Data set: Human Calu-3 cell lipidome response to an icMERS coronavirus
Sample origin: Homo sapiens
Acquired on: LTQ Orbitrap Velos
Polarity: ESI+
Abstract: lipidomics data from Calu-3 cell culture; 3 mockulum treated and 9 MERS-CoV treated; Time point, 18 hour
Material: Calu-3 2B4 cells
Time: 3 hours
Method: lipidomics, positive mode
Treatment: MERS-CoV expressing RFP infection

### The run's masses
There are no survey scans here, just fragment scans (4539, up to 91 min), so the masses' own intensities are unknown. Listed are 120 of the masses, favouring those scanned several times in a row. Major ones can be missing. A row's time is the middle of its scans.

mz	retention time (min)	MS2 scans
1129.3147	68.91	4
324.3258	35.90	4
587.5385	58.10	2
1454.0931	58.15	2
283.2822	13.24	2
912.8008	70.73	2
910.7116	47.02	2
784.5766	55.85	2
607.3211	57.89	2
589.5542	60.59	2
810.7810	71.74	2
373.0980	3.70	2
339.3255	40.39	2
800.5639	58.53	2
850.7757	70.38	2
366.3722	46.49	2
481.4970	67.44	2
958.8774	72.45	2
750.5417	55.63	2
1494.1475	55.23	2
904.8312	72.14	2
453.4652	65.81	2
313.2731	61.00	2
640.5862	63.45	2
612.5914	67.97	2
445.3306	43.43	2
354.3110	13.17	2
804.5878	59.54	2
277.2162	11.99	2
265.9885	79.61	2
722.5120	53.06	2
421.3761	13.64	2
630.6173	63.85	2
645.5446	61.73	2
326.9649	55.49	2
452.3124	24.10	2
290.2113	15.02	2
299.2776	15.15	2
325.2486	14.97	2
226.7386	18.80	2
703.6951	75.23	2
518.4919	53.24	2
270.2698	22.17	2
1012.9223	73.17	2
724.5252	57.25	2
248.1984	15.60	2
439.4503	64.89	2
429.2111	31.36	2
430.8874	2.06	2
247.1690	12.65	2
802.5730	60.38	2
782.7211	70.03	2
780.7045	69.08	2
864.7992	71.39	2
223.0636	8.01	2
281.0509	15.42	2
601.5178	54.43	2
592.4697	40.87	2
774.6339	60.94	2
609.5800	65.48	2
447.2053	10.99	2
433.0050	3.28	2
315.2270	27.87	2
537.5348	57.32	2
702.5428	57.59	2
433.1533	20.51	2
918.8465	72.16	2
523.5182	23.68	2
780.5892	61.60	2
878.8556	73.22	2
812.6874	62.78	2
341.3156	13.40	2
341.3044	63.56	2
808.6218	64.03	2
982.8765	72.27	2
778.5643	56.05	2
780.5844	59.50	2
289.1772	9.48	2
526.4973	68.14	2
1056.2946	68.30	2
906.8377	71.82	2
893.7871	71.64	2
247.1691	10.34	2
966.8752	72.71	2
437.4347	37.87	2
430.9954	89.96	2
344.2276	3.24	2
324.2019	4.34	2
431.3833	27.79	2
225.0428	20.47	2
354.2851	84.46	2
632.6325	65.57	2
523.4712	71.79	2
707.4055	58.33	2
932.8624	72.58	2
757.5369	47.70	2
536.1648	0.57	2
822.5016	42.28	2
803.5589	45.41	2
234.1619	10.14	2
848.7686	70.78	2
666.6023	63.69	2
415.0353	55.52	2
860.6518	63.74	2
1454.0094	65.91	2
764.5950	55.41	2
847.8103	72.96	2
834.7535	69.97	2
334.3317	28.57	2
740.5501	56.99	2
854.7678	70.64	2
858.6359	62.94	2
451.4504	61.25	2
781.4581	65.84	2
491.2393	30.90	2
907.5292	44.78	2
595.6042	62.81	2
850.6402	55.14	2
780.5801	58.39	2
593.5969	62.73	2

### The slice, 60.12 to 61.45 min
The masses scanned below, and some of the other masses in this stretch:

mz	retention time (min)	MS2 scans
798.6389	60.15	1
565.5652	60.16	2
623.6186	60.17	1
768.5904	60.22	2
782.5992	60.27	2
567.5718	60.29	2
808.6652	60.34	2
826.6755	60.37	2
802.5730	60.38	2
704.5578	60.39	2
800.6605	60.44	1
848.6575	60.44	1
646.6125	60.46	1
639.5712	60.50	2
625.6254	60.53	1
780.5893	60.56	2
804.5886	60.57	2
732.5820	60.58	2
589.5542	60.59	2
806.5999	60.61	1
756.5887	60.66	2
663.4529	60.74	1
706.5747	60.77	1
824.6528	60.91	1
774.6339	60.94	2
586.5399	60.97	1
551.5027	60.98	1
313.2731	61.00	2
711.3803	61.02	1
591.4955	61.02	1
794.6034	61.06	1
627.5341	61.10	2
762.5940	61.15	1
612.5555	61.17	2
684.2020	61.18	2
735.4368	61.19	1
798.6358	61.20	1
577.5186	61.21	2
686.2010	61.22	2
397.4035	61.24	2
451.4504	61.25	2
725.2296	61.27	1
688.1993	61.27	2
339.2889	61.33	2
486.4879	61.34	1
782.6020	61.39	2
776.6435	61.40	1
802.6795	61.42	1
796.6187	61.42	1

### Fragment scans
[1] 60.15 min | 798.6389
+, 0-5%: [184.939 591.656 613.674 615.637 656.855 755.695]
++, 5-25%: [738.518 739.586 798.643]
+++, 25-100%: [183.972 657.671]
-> Ion formula probably C46H89NO7P+. A better scan would help confirm this.

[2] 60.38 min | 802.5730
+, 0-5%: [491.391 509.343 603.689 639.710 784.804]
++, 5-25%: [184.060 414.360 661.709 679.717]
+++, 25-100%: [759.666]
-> Ion formula probably C45H82NNaO7P+. A better scan would help confirm this. Much of the strong signal is not assigned to this ion.

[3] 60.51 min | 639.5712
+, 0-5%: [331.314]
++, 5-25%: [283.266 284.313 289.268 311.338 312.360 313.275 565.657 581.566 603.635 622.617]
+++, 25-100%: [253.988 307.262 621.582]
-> Ion formula probably C43H75O3+. A better scan would help confirm this.

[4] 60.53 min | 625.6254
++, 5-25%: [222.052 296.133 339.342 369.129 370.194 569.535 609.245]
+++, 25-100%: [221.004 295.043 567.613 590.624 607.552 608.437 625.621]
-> Likely inorganic or metal-containing ion. A better scan would help confirm this.

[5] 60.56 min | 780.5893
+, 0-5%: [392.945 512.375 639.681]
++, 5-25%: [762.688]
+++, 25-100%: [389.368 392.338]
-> Ion formula probably C45H83NO7P+.

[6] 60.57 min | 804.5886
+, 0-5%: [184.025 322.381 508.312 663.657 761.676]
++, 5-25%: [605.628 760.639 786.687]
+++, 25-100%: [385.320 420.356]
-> Ion formula C47H83NO7P+; adduct and structure open. A better scan would help confirm this.

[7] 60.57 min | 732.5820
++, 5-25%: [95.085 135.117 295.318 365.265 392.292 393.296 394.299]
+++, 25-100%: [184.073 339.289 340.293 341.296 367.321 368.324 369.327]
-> Fragments with one fitting formula: 135.117 C10H15+, 95.085 C7H11+.

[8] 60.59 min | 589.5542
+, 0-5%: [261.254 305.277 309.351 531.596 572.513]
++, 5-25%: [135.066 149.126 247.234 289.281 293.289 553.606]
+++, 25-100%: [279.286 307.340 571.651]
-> Ion formula C39H73O3+; adduct and structure open. A better scan would help confirm this. Much of the strong signal is not assigned to this ion.

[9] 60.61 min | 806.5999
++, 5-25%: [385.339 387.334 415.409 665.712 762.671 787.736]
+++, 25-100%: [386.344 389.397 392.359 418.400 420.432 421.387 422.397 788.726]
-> Ion formula probably C47H83NO7P+. The selected precursor is its M+2 isotope peak.

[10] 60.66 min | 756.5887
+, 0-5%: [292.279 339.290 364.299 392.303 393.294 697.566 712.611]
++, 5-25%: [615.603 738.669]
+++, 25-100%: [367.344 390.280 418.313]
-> Ion formula probably C43H83NO7P+.
Assigned peaks:
390.280 C27H36NO+
339.290 C21H39O3+

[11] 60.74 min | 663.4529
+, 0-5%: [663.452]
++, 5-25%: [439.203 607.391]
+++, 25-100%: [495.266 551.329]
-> Likely Tris(2,4-di-tert-butylphenyl)phosphate, CC(C)(C)c1ccc(OP(=O)(Oc2ccc(C(C)(C)C)cc2C(C)(C)C)Oc2ccc(C(C)(C)C)cc2C(C)(C)C)c(C(C)(C)C)c1 or a close isomer (C42H63O4P, [M+H]+).
Ranked candidates for C42H63O4P [M+H]+:
Tris(2,4-di-tert-butylphenyl)phosphate, CC(C)(C)c1ccc(OP(=O)(Oc2ccc(C(C)(C)C)cc2C(C)(C)C)Oc2ccc(C(C)(C)C)cc2C(C)(C)C)c(C(C)(C)C)c1: 0.40
tris(3,5-ditert-butylphenyl) phosphate, CC(C)(C)c1cc(OP(=O)(Oc2cc(C(C)(C)C)cc(C(C)(C)C)c2)Oc2cc(C(C)(C)C)cc(C(C)(C)C)c2)cc(C(C)(C)C)c1: 0.04
something else: 0.56
Assigned peaks:
663.452 C42H64O4P+ (precursor)
607.391 C38H56O4P+ (loss of C4H8)
551.329 C34H48O4P+ (loss of C8H16)
495.266 C30H40O4P+ (loss of C12H24)
439.203 C26H32O4P+

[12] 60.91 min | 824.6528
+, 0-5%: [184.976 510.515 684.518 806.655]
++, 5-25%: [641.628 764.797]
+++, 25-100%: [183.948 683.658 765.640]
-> Ion formula probably C48H91NO7P+. A better scan would help confirm this.
Assigned peaks:
765.640 C46H88NO5P+•
683.658 C46H85NO2+•

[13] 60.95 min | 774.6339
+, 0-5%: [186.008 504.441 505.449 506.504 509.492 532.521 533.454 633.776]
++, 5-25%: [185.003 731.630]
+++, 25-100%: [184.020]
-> Ion formula probably C44H89NO7P+. This ion alone may not settle the call. Much of the strong signal is not assigned to this ion.

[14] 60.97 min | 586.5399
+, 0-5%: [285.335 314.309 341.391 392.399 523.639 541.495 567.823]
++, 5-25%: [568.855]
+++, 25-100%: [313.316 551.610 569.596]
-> Ion formula probably C35H72NO5+. A better scan would help confirm this. Much of the strong signal is not assigned to this ion.

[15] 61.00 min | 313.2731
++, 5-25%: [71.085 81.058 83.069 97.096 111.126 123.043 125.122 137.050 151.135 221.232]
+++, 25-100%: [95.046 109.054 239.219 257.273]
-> Ion formula probably C19H37O3+. A better scan would help confirm this. Much of the strong signal is not assigned to this ion.

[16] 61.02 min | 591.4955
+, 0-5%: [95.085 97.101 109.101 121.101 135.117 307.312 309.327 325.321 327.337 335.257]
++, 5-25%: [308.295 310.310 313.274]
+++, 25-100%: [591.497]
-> Ion formula probably C35H68NaO5+.

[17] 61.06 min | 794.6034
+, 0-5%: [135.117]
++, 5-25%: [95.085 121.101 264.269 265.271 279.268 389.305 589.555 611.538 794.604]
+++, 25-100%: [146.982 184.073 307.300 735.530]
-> Tentatively the lipid PC O-36:2 (C44H86NO7P, [M+Na]+).
Assigned peaks:
794.604 C44H86NNaO7P+ (precursor)
735.530 C41H77NaO7P+ (loss of C3H9N)
389.305 C25H41O3+
307.300 C21H39O+
279.268 C19H35O+
264.269 C18H34N+
146.982 C2H5NaO4P+
135.117 C10H15+
121.101 C9H13+
95.085 C7H11+

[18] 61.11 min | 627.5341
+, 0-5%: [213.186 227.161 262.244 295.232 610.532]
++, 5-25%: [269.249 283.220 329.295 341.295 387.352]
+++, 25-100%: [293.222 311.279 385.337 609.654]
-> Ion formula C41H71O4+; adduct and structure open. A better scan would help confirm this. Much of the strong signal is not assigned to this ion.

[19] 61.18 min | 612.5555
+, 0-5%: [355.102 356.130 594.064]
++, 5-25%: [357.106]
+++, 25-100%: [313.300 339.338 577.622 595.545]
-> Ion formula probably C37H74NO5+. A better scan would help confirm this. Much of the strong signal is not assigned to this ion.

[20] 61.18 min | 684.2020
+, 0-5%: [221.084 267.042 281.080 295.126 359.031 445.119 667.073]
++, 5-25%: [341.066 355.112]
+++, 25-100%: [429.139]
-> Likely siloxane background ion. A better scan would help confirm this.

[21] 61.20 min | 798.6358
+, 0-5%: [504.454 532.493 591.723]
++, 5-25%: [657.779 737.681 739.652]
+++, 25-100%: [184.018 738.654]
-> Ion formula probably C46H89NO7P+. Much of the strong signal is not assigned to this ion.

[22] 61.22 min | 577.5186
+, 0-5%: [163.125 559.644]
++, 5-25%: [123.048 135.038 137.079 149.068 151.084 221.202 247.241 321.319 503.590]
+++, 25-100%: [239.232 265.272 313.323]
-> Ion formula C37H69O4+; adduct and structure open. A better scan would help confirm this.

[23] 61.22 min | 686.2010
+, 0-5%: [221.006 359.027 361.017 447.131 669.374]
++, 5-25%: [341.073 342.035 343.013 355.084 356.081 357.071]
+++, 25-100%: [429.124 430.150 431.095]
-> Likely siloxane background ion. A better scan would help confirm this.

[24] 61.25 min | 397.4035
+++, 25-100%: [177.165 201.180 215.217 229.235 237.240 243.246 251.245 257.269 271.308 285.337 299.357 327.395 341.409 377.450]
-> Ion formula probably C26H53O2+. A better scan would help confirm this. Much of the strong signal is not assigned to this ion.

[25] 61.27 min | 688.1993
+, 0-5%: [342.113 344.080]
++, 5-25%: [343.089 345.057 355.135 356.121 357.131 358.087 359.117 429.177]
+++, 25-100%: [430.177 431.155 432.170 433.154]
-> Tentative formulas, best first: C29H39NO16P+, score 0.21; C34H35NNaO13+, score 0.16.

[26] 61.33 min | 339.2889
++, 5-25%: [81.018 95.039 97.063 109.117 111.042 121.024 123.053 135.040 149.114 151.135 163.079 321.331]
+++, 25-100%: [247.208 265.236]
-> Ion formula probably C21H39O3+. A better scan would help confirm this.

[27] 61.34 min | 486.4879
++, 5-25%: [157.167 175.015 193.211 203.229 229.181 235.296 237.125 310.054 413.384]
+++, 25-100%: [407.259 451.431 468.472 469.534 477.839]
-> Ion formula probably C30H64NO3+.

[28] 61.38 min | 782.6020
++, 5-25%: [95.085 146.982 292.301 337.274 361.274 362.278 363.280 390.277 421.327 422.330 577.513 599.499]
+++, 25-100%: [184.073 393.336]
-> Tentatively the lipid PE 40:2 (C45H86NO8P, [M+H-H2O]+). A better scan would help confirm this.
Assigned peaks:
393.336 C25H45O3+
390.277 C20H41NO4P+
361.274 C23H37O3+
337.274 C21H37O3+
292.301 C20H38N+
184.073 C5H15NO4P+
95.085 C7H11+

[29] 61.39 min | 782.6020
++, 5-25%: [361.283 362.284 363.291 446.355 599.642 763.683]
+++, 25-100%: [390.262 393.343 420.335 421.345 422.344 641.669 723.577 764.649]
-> Ion formula probably C45H85NO7P+. A better scan would help confirm this.

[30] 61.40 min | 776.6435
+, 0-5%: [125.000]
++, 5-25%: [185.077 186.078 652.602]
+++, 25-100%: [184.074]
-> Ion formula probably C44H89NO7P+. The selected precursor is its M+2 isotope peak.

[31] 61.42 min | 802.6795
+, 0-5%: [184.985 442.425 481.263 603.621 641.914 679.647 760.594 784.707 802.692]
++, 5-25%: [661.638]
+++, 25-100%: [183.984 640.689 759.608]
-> Ion formula probably C46H92NO9+. A better scan would help confirm this. Much of the strong signal is not assigned to this ion.

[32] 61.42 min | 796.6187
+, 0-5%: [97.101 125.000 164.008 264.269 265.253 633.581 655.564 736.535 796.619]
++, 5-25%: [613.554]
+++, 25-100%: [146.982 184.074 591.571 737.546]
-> Ion formula probably C44H88NNaO7P+.
Assigned peaks:
796.619 C44H88NNaO7P+ (precursor)
737.546 C41H79NaO7P+ (loss of C3H9N)
591.571 C39H75O3+
146.982 C2H5NaO4P+

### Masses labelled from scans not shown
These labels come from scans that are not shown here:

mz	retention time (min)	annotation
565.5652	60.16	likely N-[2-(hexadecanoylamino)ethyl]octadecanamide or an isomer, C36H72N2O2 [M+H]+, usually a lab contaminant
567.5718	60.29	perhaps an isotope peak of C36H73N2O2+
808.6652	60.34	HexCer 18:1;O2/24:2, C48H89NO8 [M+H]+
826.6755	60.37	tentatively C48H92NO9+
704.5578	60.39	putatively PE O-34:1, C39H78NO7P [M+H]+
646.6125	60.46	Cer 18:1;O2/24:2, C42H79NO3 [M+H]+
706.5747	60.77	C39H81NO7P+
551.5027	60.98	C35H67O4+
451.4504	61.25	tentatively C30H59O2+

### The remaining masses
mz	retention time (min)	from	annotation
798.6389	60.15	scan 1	tentatively C46H89NO7P+
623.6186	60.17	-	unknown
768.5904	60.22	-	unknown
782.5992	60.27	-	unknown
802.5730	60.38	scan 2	tentatively C45H82NNaO7P+ (the spectrum may be mixed)
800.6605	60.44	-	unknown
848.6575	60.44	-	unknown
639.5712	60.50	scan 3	tentatively C43H75O3+
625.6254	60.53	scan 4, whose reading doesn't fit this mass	unknown
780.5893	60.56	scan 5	tentatively C45H83NO7P+
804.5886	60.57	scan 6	probably C47H83NO7P+
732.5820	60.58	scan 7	unknown
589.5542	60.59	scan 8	probably C39H73O3+ (the spectrum may be mixed)
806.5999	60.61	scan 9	perhaps an isotope peak of C47H83NO7P+
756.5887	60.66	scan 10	tentatively C43H83NO7P+
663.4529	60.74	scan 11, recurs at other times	likely Tris(2,4-di-tert-butylphenyl)phosphate or an isomer, C42H63O4P [M+H]+, usually a lab contaminant (perhaps background, or a peak's tail)
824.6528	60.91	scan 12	tentatively C48H91NO7P+
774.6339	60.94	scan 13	tentatively C44H89NO7P+ (the spectrum may be mixed)
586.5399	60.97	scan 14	tentatively C35H72NO5+ (the spectrum may be mixed)
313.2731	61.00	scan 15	tentatively C19H37O3+ (the spectrum may be mixed)
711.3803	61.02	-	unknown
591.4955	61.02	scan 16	tentatively C35H68NaO5+
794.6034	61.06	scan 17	tentatively PC O-36:2, C44H86NO7P [M+Na]+
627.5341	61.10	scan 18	probably C41H71O4+ (the spectrum may be mixed)
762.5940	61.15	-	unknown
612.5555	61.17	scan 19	tentatively C37H74NO5+ (the spectrum may be mixed)
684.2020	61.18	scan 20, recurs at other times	probably a siloxane background ion (perhaps background, or a peak's tail)
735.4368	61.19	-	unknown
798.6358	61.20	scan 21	tentatively C46H89NO7P+ (the spectrum may be mixed)
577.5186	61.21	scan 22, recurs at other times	probably C37H69O4+ (perhaps background, or a peak's tail)
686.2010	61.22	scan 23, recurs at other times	probably a siloxane background ion (perhaps background, or a peak's tail)
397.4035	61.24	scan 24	tentatively C26H53O2+ (the spectrum may be mixed)
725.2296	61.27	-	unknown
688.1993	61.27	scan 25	unknown
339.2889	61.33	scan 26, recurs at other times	tentatively C21H39O3+ (perhaps background, or a peak's tail)
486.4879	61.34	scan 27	tentatively C30H64NO3+
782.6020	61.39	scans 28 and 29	tentatively PE 40:2, C45H86NO8P [M+H-H2O]+
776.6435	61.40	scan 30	perhaps an isotope peak of C44H89NO7P+
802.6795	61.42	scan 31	tentatively C46H92NO9+ (the spectrum may be mixed)
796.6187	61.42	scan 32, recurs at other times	tentatively C44H88NNaO7P+ (perhaps background, or a peak's tail)